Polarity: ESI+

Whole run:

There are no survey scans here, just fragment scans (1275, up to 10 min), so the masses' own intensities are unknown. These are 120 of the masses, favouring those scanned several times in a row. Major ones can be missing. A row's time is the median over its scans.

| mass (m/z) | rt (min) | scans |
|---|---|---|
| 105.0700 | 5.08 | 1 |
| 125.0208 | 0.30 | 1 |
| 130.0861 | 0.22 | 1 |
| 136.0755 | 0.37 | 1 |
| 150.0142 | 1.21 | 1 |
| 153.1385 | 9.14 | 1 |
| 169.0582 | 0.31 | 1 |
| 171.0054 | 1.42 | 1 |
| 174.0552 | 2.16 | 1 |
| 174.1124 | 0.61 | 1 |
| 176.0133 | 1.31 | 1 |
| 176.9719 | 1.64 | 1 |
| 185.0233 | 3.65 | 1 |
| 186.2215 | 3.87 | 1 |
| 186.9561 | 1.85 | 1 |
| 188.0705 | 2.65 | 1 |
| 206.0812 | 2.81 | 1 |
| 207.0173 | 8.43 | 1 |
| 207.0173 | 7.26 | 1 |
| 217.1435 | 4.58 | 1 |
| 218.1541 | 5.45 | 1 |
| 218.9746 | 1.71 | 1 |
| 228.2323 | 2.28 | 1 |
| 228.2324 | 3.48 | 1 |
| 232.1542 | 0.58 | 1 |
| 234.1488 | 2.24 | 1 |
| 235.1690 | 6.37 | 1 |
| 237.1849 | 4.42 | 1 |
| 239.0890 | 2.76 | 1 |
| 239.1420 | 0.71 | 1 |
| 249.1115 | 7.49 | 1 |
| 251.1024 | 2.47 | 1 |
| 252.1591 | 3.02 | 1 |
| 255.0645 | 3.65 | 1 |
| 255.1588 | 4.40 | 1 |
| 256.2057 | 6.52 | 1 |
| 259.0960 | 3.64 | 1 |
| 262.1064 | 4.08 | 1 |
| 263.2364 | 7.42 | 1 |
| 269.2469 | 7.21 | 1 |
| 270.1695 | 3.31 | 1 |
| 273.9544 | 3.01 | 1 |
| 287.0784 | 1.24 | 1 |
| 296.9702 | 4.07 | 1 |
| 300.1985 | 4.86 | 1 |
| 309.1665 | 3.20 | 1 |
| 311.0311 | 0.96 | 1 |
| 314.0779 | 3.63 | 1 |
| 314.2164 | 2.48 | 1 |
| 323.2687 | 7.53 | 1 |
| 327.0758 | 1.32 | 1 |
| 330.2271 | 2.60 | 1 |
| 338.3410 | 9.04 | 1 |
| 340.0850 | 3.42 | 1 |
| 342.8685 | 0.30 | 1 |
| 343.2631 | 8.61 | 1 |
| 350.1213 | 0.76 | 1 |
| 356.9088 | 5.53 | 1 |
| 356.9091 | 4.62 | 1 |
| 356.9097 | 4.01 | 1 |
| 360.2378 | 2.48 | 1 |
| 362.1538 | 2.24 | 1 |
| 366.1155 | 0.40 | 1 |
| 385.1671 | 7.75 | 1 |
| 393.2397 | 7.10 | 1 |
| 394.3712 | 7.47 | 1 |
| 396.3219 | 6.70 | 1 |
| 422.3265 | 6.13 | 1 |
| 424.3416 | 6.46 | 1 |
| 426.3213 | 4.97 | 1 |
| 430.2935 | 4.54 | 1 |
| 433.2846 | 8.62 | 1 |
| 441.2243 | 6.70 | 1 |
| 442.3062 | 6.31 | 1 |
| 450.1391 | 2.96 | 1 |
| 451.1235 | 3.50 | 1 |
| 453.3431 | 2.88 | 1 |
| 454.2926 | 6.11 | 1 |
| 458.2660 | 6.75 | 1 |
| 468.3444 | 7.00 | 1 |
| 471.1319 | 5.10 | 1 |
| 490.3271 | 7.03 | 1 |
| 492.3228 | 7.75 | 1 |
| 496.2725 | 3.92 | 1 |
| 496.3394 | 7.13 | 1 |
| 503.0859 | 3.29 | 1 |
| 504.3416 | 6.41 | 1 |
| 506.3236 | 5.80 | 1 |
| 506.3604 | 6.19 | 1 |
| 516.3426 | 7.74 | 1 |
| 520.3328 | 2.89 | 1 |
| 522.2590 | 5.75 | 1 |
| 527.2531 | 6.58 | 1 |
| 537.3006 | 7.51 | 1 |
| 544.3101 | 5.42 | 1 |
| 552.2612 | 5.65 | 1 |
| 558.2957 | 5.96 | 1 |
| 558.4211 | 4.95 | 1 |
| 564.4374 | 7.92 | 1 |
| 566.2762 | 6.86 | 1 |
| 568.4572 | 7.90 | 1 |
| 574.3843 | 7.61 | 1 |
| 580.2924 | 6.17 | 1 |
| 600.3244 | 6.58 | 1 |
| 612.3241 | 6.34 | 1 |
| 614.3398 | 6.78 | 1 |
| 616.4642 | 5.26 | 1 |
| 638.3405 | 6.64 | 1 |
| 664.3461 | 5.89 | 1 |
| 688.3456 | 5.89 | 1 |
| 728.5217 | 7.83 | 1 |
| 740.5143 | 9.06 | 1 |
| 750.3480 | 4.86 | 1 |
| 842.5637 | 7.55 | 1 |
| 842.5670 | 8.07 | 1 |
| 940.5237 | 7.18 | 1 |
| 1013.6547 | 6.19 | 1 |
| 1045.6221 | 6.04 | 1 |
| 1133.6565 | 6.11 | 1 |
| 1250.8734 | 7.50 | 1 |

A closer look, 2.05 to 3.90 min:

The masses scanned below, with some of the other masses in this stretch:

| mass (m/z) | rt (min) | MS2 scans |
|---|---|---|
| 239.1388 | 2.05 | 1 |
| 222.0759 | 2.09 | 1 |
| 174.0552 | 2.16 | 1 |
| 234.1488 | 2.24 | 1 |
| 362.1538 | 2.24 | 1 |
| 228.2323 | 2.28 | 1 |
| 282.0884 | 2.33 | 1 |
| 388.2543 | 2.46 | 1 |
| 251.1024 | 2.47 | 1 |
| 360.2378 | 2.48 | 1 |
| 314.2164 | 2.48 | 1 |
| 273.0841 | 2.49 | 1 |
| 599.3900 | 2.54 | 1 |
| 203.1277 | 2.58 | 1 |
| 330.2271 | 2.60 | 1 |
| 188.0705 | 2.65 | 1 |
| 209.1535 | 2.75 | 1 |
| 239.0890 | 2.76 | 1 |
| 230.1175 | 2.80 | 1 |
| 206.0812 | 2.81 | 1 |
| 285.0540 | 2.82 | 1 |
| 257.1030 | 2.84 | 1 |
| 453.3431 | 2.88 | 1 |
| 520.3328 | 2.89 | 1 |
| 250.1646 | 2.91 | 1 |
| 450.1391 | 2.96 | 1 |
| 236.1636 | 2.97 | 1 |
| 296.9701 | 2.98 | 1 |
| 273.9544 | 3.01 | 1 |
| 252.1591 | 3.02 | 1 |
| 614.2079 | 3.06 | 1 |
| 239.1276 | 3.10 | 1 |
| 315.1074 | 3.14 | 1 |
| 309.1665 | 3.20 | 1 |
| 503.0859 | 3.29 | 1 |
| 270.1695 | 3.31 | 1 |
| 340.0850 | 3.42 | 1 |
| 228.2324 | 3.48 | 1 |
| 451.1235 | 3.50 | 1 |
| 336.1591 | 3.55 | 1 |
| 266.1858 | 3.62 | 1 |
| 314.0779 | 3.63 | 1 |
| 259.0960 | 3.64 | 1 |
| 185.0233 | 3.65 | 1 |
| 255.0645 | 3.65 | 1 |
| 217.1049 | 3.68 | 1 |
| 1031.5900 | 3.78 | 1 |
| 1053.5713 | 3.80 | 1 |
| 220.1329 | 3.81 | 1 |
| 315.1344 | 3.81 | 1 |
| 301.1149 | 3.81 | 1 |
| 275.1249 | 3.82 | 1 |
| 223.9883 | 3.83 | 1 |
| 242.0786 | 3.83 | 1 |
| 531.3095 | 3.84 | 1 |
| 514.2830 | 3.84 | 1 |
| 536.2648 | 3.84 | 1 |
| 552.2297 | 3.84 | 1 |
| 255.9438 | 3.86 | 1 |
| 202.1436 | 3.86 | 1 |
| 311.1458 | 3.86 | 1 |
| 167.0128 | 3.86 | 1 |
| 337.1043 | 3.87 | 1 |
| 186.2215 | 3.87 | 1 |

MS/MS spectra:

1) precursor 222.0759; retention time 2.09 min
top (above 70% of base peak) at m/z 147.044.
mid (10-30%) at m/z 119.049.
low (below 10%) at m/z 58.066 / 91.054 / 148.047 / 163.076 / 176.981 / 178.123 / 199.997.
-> The ion is C11H12NO4+.
Fragment ions: 58.066: C3H8N+; 91.054: C7H7+; 119.049: C8H7O+; 147.044: C9H7O2+ loss of C2H5NO2; 163.076: C10H11O2+ loss of CHNO2

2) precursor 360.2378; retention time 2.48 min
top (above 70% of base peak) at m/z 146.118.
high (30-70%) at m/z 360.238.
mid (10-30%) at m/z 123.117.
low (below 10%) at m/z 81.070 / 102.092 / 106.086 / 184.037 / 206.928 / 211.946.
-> Ion C18H34NO6+, likely [M+H]+ of C18H33NO6; structure open.
Fragment ions: 81.070: C6H9+; 102.092: C5H12NO+; 106.086: C4H12NO2+; 123.117: C9H15+; 146.118: C7H16NO2+; 360.238: C18H34NO6+ precursor
Structure candidates for C18H33NO6 [M+H]+, most likely first: COC(=O)CCC(=O)OC1CC(C)(C)N(OCC(C)(C)O)C(C)(C)C1: 0.04; CC(C)(O)CON1C(C)(C)CC(OC(=O)CCCC(=O)O)CC1(C)C: 0.03; CC1(C)CC(O)CC(C)(C)N1CCOCCOC(=O)CCCC(=O)O (in silico): 0.03; not listed: 0.90

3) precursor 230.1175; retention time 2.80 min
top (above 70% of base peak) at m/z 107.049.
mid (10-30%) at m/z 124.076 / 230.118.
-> The ion is C14H16NO2+.
Fragment ions: 107.049: C7H7O+; 124.076: C7H10NO+; 230.118: C14H16NO2+ precursor

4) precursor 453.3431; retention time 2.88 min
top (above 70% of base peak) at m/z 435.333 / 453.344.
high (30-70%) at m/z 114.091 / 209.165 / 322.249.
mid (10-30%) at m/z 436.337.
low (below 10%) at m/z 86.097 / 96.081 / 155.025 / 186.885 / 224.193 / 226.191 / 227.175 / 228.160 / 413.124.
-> The ion is C24H45N4O4+.
Fragment ions: 86.097: C5H12N+; 96.081: C6H10N+; 114.091: C6H12NO+; 209.165: C12H21N2O+; 226.191: C12H24N3O+; 227.175: C12H23N2O2+; 228.160: C12H22NO3+; 322.249: C18H32N3O2+; 435.333: C24H43N4O3+ loss of H2O; 453.344: C24H45N4O4+ precursor

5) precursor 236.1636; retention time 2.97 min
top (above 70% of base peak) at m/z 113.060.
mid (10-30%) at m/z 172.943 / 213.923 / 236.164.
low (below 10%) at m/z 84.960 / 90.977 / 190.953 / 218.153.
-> The ion is C14H22NO2+.
Fragment ions: 113.060: C6H9O2+; 218.153: C14H20NO+ loss of H2O; 236.164: C14H22NO2+ precursor

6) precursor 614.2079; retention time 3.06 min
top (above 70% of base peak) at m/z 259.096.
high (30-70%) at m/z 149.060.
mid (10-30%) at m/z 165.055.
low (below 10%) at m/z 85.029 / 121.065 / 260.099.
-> Ion C27H36NO15+, likely [M+NH4]+ of C27H32O15; structure open. Likely class: Stilbenes.
Fragment ions: 85.029: C4H5O2+; 121.065: C8H9O+; 149.060: C9H9O2+; 165.055: C9H9O3+; 259.096: C15H15O4+

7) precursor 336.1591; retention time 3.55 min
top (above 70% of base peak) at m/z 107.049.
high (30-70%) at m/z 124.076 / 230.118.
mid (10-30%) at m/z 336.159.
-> The ion is C21H22NO3+.
Fragment ions: 107.049: C7H7O+; 124.076: C7H10NO+; 230.118: C14H16NO2+; 336.159: C21H22NO3+ precursor

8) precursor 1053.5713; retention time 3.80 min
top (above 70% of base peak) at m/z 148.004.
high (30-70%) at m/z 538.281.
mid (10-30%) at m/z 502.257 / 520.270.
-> The ion is C52H90N2NaO14S2+. This scan alone may not settle the call.

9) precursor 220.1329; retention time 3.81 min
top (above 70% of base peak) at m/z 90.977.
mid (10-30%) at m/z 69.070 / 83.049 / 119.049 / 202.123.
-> Ion C13H18NO2+, likely [M+H]+ of C13H17NO2; structure open. Some main peaks are unassigned, so the spectrum may be mixed.

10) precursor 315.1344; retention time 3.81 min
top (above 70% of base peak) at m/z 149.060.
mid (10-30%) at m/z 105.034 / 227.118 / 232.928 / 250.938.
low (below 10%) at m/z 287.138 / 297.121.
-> Ion C17H19N2O4+, likely [M+H]+ of C17H18N2O4; structure open. This scan alone may not settle the call.
Fragment ions: 105.034: C7H5O+; 149.060: C9H9O2+; 227.118: C14H15N2O+ loss of C3H4O3; 287.138: C16H19N2O3+ loss of CO
Structure candidates for C17H18N2O4 [M+H]+, most likely first: C=CC1=C(C)C(=O)NC1=Cc1[nH]c(C=O)c(CCC(=O)O)c1C: 0.16; C=CC1=C(C)C(=Cc2[nH]c(C=O)c(CCC(=O)O)c2C)NC1=O: 0.07; not listed: 0.77

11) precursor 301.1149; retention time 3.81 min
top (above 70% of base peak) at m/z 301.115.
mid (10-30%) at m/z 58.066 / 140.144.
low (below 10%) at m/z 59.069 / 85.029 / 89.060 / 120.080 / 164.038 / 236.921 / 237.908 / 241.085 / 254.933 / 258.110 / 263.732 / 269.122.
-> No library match. No formula scored well. Fragments with one fitting formula: 89.060 C4H9O2+, 85.029 C4H5O2+, 58.066 C3H8N+.

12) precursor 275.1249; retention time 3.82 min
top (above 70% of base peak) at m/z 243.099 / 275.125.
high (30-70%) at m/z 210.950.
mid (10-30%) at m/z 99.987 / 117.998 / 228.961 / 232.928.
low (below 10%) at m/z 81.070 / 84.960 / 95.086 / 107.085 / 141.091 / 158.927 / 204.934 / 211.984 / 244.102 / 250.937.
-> Tentative composition C14H20NaO4+.

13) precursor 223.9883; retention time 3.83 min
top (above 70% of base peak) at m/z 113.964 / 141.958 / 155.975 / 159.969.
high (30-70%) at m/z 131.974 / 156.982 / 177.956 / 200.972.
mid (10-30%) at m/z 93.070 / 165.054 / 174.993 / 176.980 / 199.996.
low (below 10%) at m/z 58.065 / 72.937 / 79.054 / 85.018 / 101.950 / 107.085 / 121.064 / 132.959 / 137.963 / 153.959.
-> Likely inorganic or metal-containing ion.

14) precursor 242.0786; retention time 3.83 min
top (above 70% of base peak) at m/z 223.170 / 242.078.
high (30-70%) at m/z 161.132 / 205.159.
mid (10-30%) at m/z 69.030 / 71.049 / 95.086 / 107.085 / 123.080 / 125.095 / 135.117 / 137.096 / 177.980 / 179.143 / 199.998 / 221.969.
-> Tentative composition C12H13NNaO3+. This ion alone may not settle the call.

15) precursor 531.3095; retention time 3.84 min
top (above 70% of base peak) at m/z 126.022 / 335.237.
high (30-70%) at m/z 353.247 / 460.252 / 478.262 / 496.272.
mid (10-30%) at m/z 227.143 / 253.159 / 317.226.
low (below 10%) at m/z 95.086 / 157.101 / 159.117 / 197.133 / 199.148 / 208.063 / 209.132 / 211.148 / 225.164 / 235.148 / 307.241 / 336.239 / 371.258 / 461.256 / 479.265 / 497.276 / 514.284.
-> Tentative composition C26H47N2O7S+. Likely class: Steroids and steroid derivatives.
Fragment ions: 95.086: C7H11+; 126.022: C2H8NO3S+; 157.101: C12H13+; 159.117: C12H15+; 197.133: C15H17+; 199.148: C15H19+; 208.063: C7H14NO4S+; 211.148: C16H19+; 225.164: C17H21+; 227.143: C16H19O+; 371.258: C24H35O3+; 460.252: C26H38NO4S+; 478.262: C26H40NO5S+ loss of 2 H2O + NH3; 496.272: C26H42NO6S+ loss of H2O + NH3; 514.284: C26H44NO7S+ loss of NH3
Structure candidates for C26H43NO7S [M+NH4]+, most likely first: CC(CCC(=O)NCCS(=O)(=O)O)C1CCC2C3C(=O)C(O)C4CC(O)CCC4(C)C3CCC12C (in silico): 0.14; not listed: 0.86

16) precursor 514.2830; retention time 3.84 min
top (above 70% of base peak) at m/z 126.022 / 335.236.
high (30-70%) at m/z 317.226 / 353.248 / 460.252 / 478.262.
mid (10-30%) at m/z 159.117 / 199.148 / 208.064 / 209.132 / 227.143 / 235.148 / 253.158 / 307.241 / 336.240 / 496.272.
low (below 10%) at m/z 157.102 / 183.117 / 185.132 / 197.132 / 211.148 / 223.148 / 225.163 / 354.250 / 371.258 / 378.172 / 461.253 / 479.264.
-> [M+H]+ of C26H43NO7S; best candidate, uncertain: 7-oxo-taurodeoxycholate, CC(CCC(=O)NCCS(=O)(=O)O)C1CCC2C3C(=O)CC4CC(O)CCC4(C)C3CC(O)C12C. Likely class: Steroids and steroid derivatives.
Fragment ions: 126.022: C2H8NO3S+; 157.102: C12H13+; 159.117: C12H15+; 183.117: C14H15+; 185.132: C14H17+; 197.132: C15H17+; 199.148: C15H19+; 208.064: C7H14NO4S+; 209.132: C16H17+; 211.148: C16H19+; 223.148: C17H19+; 225.163: C17H21+; 227.143: C16H19O+; 235.148: C18H19+; 253.158: C18H21O+; 307.241: C23H31+; 317.226: C24H29+; 335.236: C24H31O+; 353.248: C24H33O2+; 371.258: C24H35O3+; 460.252: C26H38NO4S+ loss of 3 H2O; 478.262: C26H40NO5S+ loss of 2 H2O; 496.272: C26H42NO6S+ loss of H2O
Structure candidates for C26H43NO7S [M+H]+, most likely first: 7-oxo-taurodeoxycholate, CC(CCC(=O)NCCS(=O)(=O)O)C1CCC2C3C(=O)CC4CC(O)CCC4(C)C3CC(O)C12C: 0.54; not listed: 0.46

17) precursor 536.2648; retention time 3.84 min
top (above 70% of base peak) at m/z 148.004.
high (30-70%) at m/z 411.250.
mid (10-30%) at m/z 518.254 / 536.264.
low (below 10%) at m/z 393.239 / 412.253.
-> Elutes with scan 16, and together they fit one molecule, C26H43NO7S, as [M+H]+ there and [M+Na]+ here. Going by this scan only: [M+Na]+ of C26H43NO7S; a weak lead is CC(CCC(=O)NCCS(=O)(=O)O)C1CCC2C3C(O)CC4CC(O)CCC4(C)C3CC(=O)C12C or something close to it. Likely class: Steroids and steroid derivatives.
Fragment ions: 411.250: C24H36NaO4+; 518.254: C26H41NNaO6S+ loss of H2O; 536.264: C26H43NNaO7S+ precursor

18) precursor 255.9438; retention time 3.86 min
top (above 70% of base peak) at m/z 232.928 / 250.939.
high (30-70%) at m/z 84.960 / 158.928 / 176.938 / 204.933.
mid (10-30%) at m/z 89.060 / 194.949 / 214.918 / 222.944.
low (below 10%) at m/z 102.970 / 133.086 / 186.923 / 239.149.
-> Likely inorganic or metal-containing ion.

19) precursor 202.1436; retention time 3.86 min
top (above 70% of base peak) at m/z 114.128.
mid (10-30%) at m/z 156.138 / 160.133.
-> [M+H]+ of C10H19NO3, probably N-Acetylaminooctanoic acid, CCCCCCC(NC(C)=O)C(=O)O. Likely class: Carboxylic acids and derivatives.
Fragment ions: 114.128: C7H16N+ loss of C3H4O3; 156.138: C9H18NO+ loss of CH2O2; 160.133: C8H18NO2+ loss of C2H2O
Structure candidates for C10H19NO3 [M+H]+, most likely first: N-Acetylaminooctanoic acid, CCCCCCC(NC(C)=O)C(=O)O: 0.73; not listed: 0.27

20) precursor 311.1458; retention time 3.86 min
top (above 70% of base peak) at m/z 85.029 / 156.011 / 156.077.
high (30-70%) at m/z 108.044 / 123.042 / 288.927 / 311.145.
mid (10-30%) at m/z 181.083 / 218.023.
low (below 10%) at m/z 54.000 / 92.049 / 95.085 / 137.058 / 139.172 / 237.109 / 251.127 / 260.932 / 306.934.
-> Tentative composition C14H24NaO6+. The call may need more than this one scan.

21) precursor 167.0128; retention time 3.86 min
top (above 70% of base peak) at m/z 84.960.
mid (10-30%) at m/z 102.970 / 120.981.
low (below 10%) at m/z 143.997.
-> Likely inorganic or metal-containing ion.

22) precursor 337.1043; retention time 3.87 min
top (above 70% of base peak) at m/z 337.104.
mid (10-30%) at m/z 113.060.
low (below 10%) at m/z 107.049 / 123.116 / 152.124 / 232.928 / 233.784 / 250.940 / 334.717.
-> Ion C18H18NaO5+, likely [M+Na]+ of C18H18O5; structure open. This scan alone may not settle the call.
Fragment ions: 107.049: C7H7O+; 113.060: C6H9O2+; 337.104: C18H18NaO5+ precursor

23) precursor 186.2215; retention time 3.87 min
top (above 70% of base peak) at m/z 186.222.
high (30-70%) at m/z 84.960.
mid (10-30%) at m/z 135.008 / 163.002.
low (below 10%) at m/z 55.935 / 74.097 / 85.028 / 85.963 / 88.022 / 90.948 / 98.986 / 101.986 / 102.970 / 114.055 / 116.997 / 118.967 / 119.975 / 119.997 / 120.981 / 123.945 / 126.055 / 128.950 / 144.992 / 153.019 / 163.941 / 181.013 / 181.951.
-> Tentative composition C12H28N+. The call may need more than this one scan.

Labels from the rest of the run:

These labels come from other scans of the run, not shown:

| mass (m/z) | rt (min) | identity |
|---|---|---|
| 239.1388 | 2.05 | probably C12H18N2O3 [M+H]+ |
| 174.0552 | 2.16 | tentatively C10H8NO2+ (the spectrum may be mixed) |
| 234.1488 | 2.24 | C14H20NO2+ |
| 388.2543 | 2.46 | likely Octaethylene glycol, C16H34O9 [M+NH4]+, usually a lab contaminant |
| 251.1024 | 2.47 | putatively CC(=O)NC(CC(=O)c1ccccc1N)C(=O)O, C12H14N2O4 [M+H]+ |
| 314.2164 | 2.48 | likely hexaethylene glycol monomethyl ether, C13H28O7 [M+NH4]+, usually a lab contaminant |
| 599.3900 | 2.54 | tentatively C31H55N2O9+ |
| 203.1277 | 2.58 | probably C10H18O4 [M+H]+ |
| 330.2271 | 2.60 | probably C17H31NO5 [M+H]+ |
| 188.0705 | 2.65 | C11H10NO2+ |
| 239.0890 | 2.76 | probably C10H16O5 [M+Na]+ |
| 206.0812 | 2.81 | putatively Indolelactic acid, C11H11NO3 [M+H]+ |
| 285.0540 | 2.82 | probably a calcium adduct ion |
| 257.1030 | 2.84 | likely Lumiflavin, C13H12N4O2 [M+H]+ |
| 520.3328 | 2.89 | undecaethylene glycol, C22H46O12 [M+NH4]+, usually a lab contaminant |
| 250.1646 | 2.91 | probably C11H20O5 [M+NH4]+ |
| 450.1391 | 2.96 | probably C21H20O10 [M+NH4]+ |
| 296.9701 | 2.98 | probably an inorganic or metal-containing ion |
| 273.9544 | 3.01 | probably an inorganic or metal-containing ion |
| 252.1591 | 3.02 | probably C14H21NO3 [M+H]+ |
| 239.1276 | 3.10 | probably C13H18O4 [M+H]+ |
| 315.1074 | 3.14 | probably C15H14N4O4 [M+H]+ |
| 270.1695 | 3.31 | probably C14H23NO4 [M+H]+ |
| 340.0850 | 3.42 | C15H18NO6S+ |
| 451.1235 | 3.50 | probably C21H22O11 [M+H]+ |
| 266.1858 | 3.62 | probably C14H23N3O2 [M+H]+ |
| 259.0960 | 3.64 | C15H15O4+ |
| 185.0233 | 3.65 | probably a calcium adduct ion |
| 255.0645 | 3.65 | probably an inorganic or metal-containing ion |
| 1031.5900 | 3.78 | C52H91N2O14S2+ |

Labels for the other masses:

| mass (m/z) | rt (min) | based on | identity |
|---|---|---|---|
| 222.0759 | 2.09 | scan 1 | C11H12NO4+ |
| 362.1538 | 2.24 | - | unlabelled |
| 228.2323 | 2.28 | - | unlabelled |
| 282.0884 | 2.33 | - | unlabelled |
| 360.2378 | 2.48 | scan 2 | probably C18H33NO6 [M+H]+ |
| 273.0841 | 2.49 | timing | probably [M+Na]+ of the molecule that gives 251.1024 (putatively CC(=O)NC(CC(=O)c1ccccc1N)C(=O)O) |
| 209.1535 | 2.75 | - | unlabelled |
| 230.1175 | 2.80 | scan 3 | C14H16NO2+ |
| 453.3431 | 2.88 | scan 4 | C24H45N4O4+ |
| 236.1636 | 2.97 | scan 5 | C14H22NO2+ |
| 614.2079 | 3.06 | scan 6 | probably C27H32O15 [M+NH4]+ |
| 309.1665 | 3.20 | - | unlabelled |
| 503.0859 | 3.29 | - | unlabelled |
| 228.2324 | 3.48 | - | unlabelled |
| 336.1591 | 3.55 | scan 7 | C21H22NO3+ |
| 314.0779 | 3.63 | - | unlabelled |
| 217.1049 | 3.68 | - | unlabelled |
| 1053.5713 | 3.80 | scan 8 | probably C52H90N2NaO14S2+ |
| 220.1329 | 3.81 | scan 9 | probably C13H17NO2 [M+H]+ (the spectrum may be mixed) |
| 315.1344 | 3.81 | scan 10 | probably C17H18N2O4 [M+H]+ |
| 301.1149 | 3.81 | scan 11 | unlabelled |
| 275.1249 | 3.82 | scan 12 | tentatively C14H20NaO4+ |
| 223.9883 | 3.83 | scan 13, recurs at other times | probably an inorganic or metal-containing ion (perhaps background, or a peak's tail) |
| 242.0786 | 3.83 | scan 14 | tentatively C12H13NNaO3+ |
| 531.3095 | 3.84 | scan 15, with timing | probably [M+NH4]+ of the molecule that gives 514.2830 (tentatively 7-oxo-taurodeoxycholate) |
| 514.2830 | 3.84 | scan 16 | tentatively 7-oxo-taurodeoxycholate, C26H43NO7S [M+H]+ |
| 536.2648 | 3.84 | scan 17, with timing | tentatively CC(CCC(=O)NCCS(=O)(=O)O)C1CCC2C3C(O)CC4CC(O)CCC4(C)C3CC(=O)C12C or an isomer, C26H43NO7S [M+Na]+, though it may just be [M+Na]+ of the molecule that gives 514.2830 (tentatively 7-oxo-taurodeoxycholate) |
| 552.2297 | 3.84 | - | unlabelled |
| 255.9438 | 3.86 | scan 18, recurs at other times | probably an inorganic or metal-containing ion (perhaps background, or a peak's tail) |
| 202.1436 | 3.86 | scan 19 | likely N-Acetylaminooctanoic acid, C10H19NO3 [M+H]+ |
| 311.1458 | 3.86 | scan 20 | tentatively C14H24NaO6+ |
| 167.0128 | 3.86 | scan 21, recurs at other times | probably an inorganic or metal-containing ion (perhaps background, or a peak's tail) |
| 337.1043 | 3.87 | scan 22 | probably C18H18O5 [M+Na]+ |
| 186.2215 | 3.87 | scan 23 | tentatively C12H28N+ |

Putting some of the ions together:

- At 2.47 min, 2 masses probably come from one molecule, putatively CC(=O)NC(CC(=O)c1ccccc1N)C(=O)O (C12H14N2O4): 251.1024 [M+H]+ and 273.0841 [M+Na]+.
- At 3.84 min, 2 masses probably come from one molecule, tentatively 7-oxo-taurodeoxycholate (C26H43NO7S): 514.2830 [M+H]+ and 531.3095 [M+NH4]+.